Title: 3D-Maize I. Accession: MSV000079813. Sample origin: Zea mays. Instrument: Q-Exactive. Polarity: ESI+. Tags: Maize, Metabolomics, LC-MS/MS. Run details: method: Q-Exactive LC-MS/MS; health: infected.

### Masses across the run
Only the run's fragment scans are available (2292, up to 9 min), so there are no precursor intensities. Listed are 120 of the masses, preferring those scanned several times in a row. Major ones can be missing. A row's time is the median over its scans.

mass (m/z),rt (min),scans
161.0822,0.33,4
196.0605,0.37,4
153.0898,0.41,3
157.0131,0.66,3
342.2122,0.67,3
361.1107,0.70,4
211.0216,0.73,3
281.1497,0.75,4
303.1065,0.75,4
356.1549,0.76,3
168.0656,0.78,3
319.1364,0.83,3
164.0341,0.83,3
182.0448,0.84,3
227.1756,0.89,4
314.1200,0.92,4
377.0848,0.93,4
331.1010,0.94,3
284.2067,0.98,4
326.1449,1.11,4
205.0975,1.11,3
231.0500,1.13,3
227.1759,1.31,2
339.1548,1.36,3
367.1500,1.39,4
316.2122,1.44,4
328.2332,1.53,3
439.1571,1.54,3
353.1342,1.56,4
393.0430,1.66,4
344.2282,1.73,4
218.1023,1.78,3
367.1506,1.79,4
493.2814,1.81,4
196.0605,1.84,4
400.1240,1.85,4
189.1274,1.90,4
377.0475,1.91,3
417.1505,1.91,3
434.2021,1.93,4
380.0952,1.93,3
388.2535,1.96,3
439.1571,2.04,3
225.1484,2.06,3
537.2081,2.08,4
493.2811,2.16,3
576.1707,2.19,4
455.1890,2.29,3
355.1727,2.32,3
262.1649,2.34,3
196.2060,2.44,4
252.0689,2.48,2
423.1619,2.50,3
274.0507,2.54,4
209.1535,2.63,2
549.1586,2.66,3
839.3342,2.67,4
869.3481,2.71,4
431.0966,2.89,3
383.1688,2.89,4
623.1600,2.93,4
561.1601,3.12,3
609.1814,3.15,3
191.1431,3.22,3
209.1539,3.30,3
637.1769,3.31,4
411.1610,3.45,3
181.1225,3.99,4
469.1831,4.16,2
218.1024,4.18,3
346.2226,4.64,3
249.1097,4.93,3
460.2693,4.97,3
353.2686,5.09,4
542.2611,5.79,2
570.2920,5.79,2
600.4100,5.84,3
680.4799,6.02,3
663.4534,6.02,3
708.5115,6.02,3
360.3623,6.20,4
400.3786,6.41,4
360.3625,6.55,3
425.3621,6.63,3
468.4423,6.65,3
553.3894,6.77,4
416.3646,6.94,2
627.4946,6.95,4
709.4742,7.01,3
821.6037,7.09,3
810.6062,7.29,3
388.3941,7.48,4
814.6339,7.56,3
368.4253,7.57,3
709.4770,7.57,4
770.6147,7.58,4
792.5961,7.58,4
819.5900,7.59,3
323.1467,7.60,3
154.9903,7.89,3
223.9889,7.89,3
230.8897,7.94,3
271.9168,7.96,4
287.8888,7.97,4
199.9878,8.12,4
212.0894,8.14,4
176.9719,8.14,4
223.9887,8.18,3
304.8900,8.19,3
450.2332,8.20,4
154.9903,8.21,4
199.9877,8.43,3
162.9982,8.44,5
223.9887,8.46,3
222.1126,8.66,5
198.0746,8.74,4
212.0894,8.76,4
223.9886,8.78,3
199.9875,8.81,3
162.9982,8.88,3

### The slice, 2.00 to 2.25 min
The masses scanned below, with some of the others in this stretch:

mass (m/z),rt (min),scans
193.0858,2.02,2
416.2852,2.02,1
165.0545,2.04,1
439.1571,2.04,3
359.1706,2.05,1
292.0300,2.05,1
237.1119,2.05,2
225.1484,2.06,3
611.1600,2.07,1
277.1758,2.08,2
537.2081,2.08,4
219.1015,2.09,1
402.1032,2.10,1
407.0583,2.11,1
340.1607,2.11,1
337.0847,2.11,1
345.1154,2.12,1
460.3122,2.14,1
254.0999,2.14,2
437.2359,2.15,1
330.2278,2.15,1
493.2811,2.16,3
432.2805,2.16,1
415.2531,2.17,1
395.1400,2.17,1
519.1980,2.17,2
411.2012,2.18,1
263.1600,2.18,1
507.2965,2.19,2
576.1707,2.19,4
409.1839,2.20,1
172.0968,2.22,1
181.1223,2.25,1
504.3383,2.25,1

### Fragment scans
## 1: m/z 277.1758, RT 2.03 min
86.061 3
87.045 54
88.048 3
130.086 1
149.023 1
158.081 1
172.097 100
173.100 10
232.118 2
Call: Ion formula probably C12H25N2O5+. (p = 0.90).
Annotated peaks:
172.097 = C8H14NO3+ (loss of C4H11NO2)
87.045 = C4H7O2+ (loss of C8H18N2O3)

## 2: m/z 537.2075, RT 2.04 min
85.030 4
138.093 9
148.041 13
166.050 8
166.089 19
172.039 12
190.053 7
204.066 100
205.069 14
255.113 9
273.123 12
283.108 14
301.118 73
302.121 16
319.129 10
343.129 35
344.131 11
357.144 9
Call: Ion formula probably C25H33N2O11+. (p = 0.70).
Annotated peaks:
357.144 = C19H21N2O5+ (loss of C6H12O6)
343.129 = C18H19N2O5+ (loss of C7H14O6)
319.129 = C16H19N2O5+
301.118 = C16H17N2O4+
283.108 = C16H15N2O3+
273.123 = C15H17N2O3+
255.113 = C15H15N2O2+
204.066 = C11H10NO3+
172.039 = C10H6NO2+
166.050 = C8H8NO3+

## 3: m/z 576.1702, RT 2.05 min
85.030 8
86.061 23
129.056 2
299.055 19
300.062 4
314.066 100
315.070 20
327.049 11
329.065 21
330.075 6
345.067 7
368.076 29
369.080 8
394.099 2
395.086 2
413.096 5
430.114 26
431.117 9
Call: Mass differences fit C6H10O4 to 430.114. Fragments with one fitting formula: 86.061 C4H8NO+. Formula candidates: C25H31NNaO13+, score 0.09.

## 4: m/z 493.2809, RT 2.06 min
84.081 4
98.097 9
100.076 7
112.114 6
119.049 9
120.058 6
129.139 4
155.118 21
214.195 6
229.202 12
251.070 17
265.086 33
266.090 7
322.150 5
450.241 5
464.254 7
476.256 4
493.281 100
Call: [M+H]+ of C28H36N4O4; a weak lead is O=C1C2c3cc(ccc3OC2c2ccc(O)cc2)C2CC(O)=NCCCN1CCCCNCCCN2 or something close to it. (p = 0.52). Likely class: 2-arylbenzofuran flavonoids.
Annotated peaks:
493.281 = C28H37N4O4+ precursor
476.256 = C28H34N3O4+ (loss of NH3)
464.254 = C27H34N3O4+ (loss of CH3N)
450.241 = C26H32N3O4+ (loss of C2H5N)
265.086 = C17H13O3+
251.070 = C16H11O3+
229.202 = C11H25N4O+
155.118 = C8H15N2O+
129.139 = C7H17N2+
120.058 = C8H8O+•
119.049 = C8H7O+
100.076 = C5H10NO+
98.097 = C6H12N+
84.081 = C5H10N+
Possible structures for C28H36N4O4 [M+H]+ (probability):
O=C1C2c3cc(ccc3OC2c2ccc(O)cc2)C2CC(O)=NCCCN1CCCCNCCCN2: 0.35
O=C1CC2NCCCNCCCCN(CCCN1)C(=O)C=Cc1ccc(O)c(c1)Oc1ccc2cc1: 0.12
O=C1CC2NCCCNCCCCN(CCCN1)C(=O)C1c3c(cccc32)OC1c1ccc(O)cc1: 0.11
O=C1CC2NCCCCNCCCN(CCCN1)C(=O)C1c3cc2ccc3OC1c1ccc(O)cc1: 0.06
not listed: 0.36

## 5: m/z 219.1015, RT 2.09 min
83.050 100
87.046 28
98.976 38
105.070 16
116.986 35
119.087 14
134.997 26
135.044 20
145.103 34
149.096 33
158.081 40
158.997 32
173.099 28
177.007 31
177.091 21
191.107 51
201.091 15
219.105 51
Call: Mass differences fit H2O to 201.091, CO to 191.107, C2H2O to 177.091. Fragments with one fitting formula: 105.070 C8H9+, 83.050 C5H7O+.

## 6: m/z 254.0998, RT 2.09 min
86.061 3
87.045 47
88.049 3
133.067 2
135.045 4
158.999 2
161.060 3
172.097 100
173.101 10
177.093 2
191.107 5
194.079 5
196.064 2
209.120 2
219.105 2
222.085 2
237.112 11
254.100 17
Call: Ion C10H17NNaO5+, likely [M+Na]+ of C10H17NO5; structure open. (p = 0.91). Likely class: Carboxylic acids and derivatives. Another ion of the same compound would help confirm this.
Annotated peaks:
254.100 = C10H17NNaO5+ precursor
194.079 = C8H13NNaO3+ (loss of C2H4O2)
172.097 = C8H14NO3+ (loss of C2H3NaO2)
87.045 = C4H7O2+ (loss of C6H10NNaO3)

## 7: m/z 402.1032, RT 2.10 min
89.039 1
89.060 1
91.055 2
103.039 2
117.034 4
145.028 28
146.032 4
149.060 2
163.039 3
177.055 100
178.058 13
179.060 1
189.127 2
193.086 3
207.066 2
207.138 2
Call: Ion C16H20NO11+, likely [M+NH4]+ of C16H16O11; structure open. (p = 0.84).
Annotated peaks:
177.055 = C10H9O3+
145.028 = C9H5O2+

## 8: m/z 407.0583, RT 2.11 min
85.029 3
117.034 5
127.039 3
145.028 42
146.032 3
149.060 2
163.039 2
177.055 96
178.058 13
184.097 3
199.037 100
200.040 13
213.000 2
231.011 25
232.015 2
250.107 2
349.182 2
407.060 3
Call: Appears at about the same time as scan 7, and the two masses fit one molecule, C16H16O11, as [M+NH4]+ there and [M+Na]+ here. The ion is then C16H16NaO11+.
Annotated peaks:
407.060 = C16H16NaO11+ precursor
231.011 = C6H8NaO8+ (loss of C10H8O3)
199.037 = C10H8NaO3+
177.055 = C10H9O3+
145.028 = C9H5O2+
117.034 = C8H5O+
Possible structures for C16H16O11 [M+Na]+ (probability):
2-Feruloylhydroxycitric acid, COc1cc(C=CC(=O)OC(C(=O)O)C(O)(CC(=O)O)C(=O)O)ccc1O: 0.45
not listed: 0.55

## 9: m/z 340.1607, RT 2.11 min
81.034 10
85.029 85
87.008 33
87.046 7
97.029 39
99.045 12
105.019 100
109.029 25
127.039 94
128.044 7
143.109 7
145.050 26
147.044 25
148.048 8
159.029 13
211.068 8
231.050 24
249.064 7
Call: Ion C13H26NO9+, likely [M+NH4]+ of C13H22O9; structure open. (p = 0.97).
Annotated peaks:
159.029 = C6H7O5+
147.044 = C9H7O2+
145.050 = C6H9O4+ (loss of C7H17NO5)
127.039 = C6H7O3+
109.029 = C6H5O2+
105.019 = C3H5O4+
99.045 = C5H7O2+
97.029 = C5H5O2+
87.008 = C3H3O3+
85.029 = C4H5O2+
81.034 = C5H5O+
Possible structures for C13H22O9 [M+NH4]+ (probability):
CCCCOC1OC(COC(=O)CC(=O)O)C(O)C(O)C1O (in silico): 0.11
CC(C)COC1OC(COC(=O)CC(=O)O)C(O)C(O)C1O (in silico): 0.03
not listed: 0.86

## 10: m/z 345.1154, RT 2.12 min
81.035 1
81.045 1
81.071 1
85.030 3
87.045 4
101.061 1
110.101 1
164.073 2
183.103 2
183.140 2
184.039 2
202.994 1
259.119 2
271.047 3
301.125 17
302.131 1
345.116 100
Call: Appears at about the same time as scan 9, and together they fit one molecule, C13H22O9, as [M+NH4]+ there and [M+Na]+ here. The ion is then C13H22NaO9+.
Annotated peaks:
345.116 = C13H22NaO9+ precursor
301.125 = C12H22NaO7+ (loss of CO2)
259.119 = C12H19O6+ (loss of CH3NaO3)
85.030 = C4H5O2+
81.035 = C5H5O+

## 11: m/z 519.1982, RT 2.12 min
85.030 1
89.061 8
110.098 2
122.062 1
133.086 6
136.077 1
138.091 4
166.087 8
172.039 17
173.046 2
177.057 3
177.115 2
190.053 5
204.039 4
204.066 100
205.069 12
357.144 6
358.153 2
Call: Ion formula probably C25H31N2O10+. Another ion of the same compound would help confirm this. (p = 0.69).
Annotated peaks:
357.144 = C19H21N2O5+ (loss of C6H10O5)
204.066 = C11H10NO3+
172.039 = C10H6NO2+
166.087 = C9H12NO2+
138.091 = C8H12NO+
133.086 = C6H13O3+

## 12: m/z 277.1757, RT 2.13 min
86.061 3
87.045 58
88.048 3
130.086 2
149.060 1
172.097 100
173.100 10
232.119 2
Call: Ion formula probably C12H25N2O5+. (p = 0.90).
Annotated peaks:
172.097 = C8H14NO3+ (loss of C4H11NO2)
87.045 = C4H7O2+ (loss of C8H18N2O3)

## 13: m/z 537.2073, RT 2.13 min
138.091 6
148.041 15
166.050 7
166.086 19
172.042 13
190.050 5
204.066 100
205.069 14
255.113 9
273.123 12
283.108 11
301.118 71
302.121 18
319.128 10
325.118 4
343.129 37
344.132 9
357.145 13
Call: Ion formula probably C25H33N2O11+. (p = 0.70).
Annotated peaks:
357.145 = C19H21N2O5+ (loss of C6H12O6)
343.129 = C18H19N2O5+ (loss of C7H14O6)
325.118 = C18H17N2O4+
319.128 = C16H19N2O5+
301.118 = C16H17N2O4+
283.108 = C16H15N2O3+
273.123 = C15H17N2O3+
255.113 = C15H15N2O2+
204.066 = C11H10NO3+
190.050 = C10H8NO3+
166.086 = C9H12NO2+
166.050 = C8H8NO3+
138.091 = C8H12NO+

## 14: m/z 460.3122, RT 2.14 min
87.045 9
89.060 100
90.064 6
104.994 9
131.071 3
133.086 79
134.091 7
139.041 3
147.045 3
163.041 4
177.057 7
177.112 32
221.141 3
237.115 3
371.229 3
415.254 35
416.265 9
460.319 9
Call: Tentatively PEG-10EO, CCOCCOCCOCCOCCOCCOCCOCCOCCOCCO (C20H42O10, [M+NH4]+). (p = 0.53). Likely class: Organooxygen compounds.
Annotated peaks:
415.254 = C18H39O10+ (loss of C2H7N)
177.112 = C8H17O4+
133.086 = C6H13O3+
89.060 = C4H9O2+
Possible structures for C20H42O10 [M+NH4]+ (probability):
PEG-10EO, CCOCCOCCOCCOCCOCCOCCOCCOCCOCCO: 0.53
not listed: 0.47

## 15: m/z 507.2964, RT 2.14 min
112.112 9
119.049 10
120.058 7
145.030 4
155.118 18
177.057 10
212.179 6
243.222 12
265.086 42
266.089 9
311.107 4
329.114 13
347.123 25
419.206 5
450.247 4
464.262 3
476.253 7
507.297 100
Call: Mass differences fit CH5N to 476.253. Fragments with one fitting formula: 112.112 C7H14N+.

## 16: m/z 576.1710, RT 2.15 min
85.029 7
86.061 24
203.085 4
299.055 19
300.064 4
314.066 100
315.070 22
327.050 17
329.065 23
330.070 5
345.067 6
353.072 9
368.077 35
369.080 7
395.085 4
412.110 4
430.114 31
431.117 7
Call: Mass differences fit C6H10O4 to 430.114. Fragments with one fitting formula: 86.061 C4H8NO+, 85.029 C4H5O2+.

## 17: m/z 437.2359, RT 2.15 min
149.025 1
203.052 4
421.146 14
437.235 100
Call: Composition C18H38NaO10+; not identified further. Another ion of the same compound would help confirm this.

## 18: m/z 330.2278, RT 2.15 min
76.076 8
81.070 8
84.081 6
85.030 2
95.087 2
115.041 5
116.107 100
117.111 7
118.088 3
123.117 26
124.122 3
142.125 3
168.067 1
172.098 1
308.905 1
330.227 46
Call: Ion C17H32NO5+, likely [M+H]+ of C17H31NO5; structure open. (p = 0.96). Likely class: Fatty Acyls.
Annotated peaks:
330.227 = C17H32NO5+ precursor
123.117 = C9H15+
116.107 = C6H14NO+
84.081 = C5H10N+
81.070 = C6H9+
76.076 = C3H10NO+
Possible structures for C17H31NO5 [M+H]+ (probability):
COCCN1C(C)(C)CC(OC(=O)CCCC(=O)O)CC1(C)C (in silico): 0.09
COCCN1C(C)(C)CC(OC(=O)CCC(=O)OC)CC1(C)C (in silico): 0.06
not listed: 0.85

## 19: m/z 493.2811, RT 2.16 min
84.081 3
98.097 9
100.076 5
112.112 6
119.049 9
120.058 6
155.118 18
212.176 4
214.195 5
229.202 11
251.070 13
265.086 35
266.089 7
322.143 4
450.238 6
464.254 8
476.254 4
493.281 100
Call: [M+H]+ of C28H36N4O4; a weak lead is O=C1C2c3cc(ccc3OC2c2ccc(O)cc2)C2CC(O)=NCCCN1CCCCNCCCN2 or something close to it. (p = 0.52). Likely class: 2-arylbenzofuran flavonoids.
Annotated peaks:
493.281 = C28H37N4O4+ precursor
476.254 = C28H34N3O4+ (loss of NH3)
464.254 = C27H34N3O4+ (loss of CH3N)
450.238 = C26H32N3O4+ (loss of C2H5N)
322.143 = C20H20NO3+ (loss of C8H17N3O)
265.086 = C17H13O3+
251.070 = C16H11O3+
229.202 = C11H25N4O+
212.176 = C11H22N3O+
155.118 = C8H15N2O+
120.058 = C8H8O+•
119.049 = C8H7O+
112.112 = C7H14N+
100.076 = C5H10NO+
98.097 = C6H12N+
84.081 = C5H10N+
Possible structures for C28H36N4O4 [M+H]+ (probability):
O=C1C2c3cc(ccc3OC2c2ccc(O)cc2)C2CC(O)=NCCCN1CCCCNCCCN2: 0.35
O=C1CC2NCCCNCCCCN(CCCN1)C(=O)C=Cc1ccc(O)c(c1)Oc1ccc2cc1: 0.12
O=C1CC2NCCCNCCCCN(CCCN1)C(=O)C1c3c(cccc32)OC1c1ccc(O)cc1: 0.11
O=C1CC2NCCCCNCCCN(CCCN1)C(=O)C1c3cc2ccc3OC1c1ccc(O)cc1: 0.06
not listed: 0.36

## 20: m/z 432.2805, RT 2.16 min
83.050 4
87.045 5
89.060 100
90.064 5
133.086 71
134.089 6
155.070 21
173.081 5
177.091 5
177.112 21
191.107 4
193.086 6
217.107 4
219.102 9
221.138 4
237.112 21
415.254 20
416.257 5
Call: Likely Nonaethylene glycol, OCCOCCOCCOCCOCCOCCOCCOCCOCCO (C18H38O10, [M+NH4]+). (p = 0.84). Likely class: Organooxygen compounds.
Annotated peaks:
415.254 = C18H39O10+ (loss of NH3)
237.112 = C13H17O4+
219.102 = C13H15O3+
193.086 = C11H13O3+
191.107 = C12H15O2+
177.112 = C8H17O4+
177.091 = C11H13O2+
173.081 = C8H13O4+
155.070 = C8H11O3+
133.086 = C6H13O3+
89.060 = C4H9O2+
87.045 = C4H7O2+
Possible structures for C18H38O10 [M+NH4]+ (probability):
Nonaethylene glycol, OCCOCCOCCOCCOCCOCCOCCOCCOCCO: 0.84
not listed: 0.16

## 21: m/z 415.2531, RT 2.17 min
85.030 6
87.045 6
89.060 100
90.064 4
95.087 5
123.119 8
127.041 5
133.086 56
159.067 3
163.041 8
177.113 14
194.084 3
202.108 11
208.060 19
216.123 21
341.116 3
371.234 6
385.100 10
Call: Comes out with scan 20, and together they fit one molecule, C18H38O10, as [M+NH4]+ there and [M+H]+ here. Likely Nonaethylene glycol, OCCOCCOCCOCCOCCOCCOCCOCCOCCO (C18H38O10, [M+H]+). (p = 0.86). Likely class: Organooxygen compounds. A better scan would help confirm this.
Annotated peaks:
177.113 = C8H17O4+
133.086 = C6H13O3+
89.060 = C4H9O2+
Possible structures for C18H38O10 [M+H]+ (probability):
Nonaethylene glycol, OCCOCCOCCOCCOCCOCCOCCOCCOCCO: 0.86
not listed: 0.14

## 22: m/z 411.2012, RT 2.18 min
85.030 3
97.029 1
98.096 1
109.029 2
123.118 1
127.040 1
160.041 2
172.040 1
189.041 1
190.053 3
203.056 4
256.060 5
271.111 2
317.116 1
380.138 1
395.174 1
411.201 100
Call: Fragments with one fitting formula: 109.029 C6H5O2+, 98.096 C6H12N+.

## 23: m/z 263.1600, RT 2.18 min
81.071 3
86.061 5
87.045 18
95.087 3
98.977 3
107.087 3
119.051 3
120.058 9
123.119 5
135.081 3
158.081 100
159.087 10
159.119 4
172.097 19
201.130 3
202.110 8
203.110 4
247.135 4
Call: Ion formula probably C11H23N2O5+. Another ion of the same compound would help confirm this. (p = 0.56).
Annotated peaks:
172.097 = C8H14NO3+ (loss of C3H9NO2)
158.081 = C7H12NO3+ (loss of C4H11NO2)
87.045 = C4H7O2+ (loss of C7H16N2O3)

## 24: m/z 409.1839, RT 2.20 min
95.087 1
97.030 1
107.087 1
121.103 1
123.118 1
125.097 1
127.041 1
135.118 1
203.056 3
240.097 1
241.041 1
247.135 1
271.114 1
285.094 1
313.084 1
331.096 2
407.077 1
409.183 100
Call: Ion C19H30NaO8+, likely [M+Na]+ of C19H30O8; structure open.

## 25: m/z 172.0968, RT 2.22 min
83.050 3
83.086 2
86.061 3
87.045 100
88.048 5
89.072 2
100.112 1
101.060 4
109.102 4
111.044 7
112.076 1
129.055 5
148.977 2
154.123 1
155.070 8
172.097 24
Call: Composition C8H14NO3+; not identified further. (p = 0.99).
Annotated peaks:
172.097 = C8H14NO3+ precursor
155.070 = C8H11O3+ (loss of NH3)
129.055 = C6H9O3+ (loss of C2H5N)
111.044 = C6H7O2+ (loss of C2H7NO)
87.045 = C4H7O2+ (loss of C4H7NO)

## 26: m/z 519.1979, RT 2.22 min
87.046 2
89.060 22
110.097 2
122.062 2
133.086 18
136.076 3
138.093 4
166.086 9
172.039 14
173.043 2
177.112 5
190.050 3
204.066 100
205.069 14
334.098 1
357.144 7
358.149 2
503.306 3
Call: Ion formula probably C25H31N2O10+. Another ion of the same compound would help confirm this. (p = 0.69).
Annotated peaks:
357.144 = C19H21N2O5+ (loss of C6H10O5)
204.066 = C11H10NO3+
177.112 = C8H17O4+
172.039 = C10H6NO2+
166.086 = C9H12NO2+
133.086 = C6H13O3+
89.060 = C4H9O2+

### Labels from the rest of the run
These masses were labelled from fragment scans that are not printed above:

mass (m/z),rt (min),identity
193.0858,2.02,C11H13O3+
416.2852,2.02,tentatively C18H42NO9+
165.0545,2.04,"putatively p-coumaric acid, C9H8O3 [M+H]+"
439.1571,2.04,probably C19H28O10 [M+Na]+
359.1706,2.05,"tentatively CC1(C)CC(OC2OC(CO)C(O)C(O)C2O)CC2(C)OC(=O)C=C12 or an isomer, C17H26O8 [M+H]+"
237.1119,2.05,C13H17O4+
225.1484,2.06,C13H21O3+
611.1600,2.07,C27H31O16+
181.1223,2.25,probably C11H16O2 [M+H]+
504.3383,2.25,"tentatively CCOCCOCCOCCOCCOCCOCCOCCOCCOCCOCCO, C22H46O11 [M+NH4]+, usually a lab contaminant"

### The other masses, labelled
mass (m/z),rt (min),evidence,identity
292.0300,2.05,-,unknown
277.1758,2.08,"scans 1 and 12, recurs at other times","tentatively C12H25N2O5+ (perhaps background, or a peak's tail)"
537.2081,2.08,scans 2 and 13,tentatively C25H33N2O11+
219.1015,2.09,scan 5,unknown
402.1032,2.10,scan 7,probably C16H16O11 [M+NH4]+
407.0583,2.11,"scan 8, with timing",probably [M+Na]+ of the molecule that gives 402.1032 (C16H16O11)
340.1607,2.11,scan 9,probably C13H22O9 [M+NH4]+
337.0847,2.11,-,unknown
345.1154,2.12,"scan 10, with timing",probably [M+Na]+ of the molecule that gives 340.1607 (C13H22O9)
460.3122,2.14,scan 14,"tentatively PEG-10EO, C20H42O10 [M+NH4]+, usually a lab contaminant"
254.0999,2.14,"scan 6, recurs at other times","probably C10H17NO5 [M+Na]+ (perhaps background, or a peak's tail)"
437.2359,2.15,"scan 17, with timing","probably [M+Na]+ of the molecule that gives 415.2531 (likely Nonaethylene glycol), usually a lab contaminant"
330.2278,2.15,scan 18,probably C17H31NO5 [M+H]+
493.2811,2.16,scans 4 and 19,"tentatively O=C1C2c3cc(ccc3OC2c2ccc(O)cc2)C2CC(O)=NCCCN1CCCCNCCCN2 or an isomer, C28H36N4O4 [M+H]+"
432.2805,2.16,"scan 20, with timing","probably [M+NH4]+ of the molecule that gives 415.2531 (likely Nonaethylene glycol), usually a lab contaminant"
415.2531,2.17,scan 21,"likely Nonaethylene glycol, C18H38O10 [M+H]+, usually a lab contaminant"
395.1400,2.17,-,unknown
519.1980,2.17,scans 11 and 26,tentatively C25H31N2O10+
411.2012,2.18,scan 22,unknown
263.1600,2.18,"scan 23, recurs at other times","tentatively C11H23N2O5+ (perhaps background, or a peak's tail)"
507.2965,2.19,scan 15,unknown
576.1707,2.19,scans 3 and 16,unknown
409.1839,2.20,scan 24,probably C19H30O8 [M+Na]+
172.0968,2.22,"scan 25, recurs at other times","C8H14NO3+ (perhaps background, or a peak's tail)"

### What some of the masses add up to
- At 2.10 min, 2 masses probably come from one molecule, C16H16O11: 402.1032 [M+NH4]+ and 407.0583 [M+Na]+.
- At 2.11 min, 2 masses probably come from one molecule, C13H22O9: 340.1607 [M+NH4]+ and 345.1154 [M+Na]+.
- At 2.17 min, 3 masses probably come from one molecule, likely Nonaethylene glycol (C18H38O10), usually a lab contaminant: 415.2531 [M+H]+, 437.2359 [M+Na]+ and 432.2805 [M+NH4]+.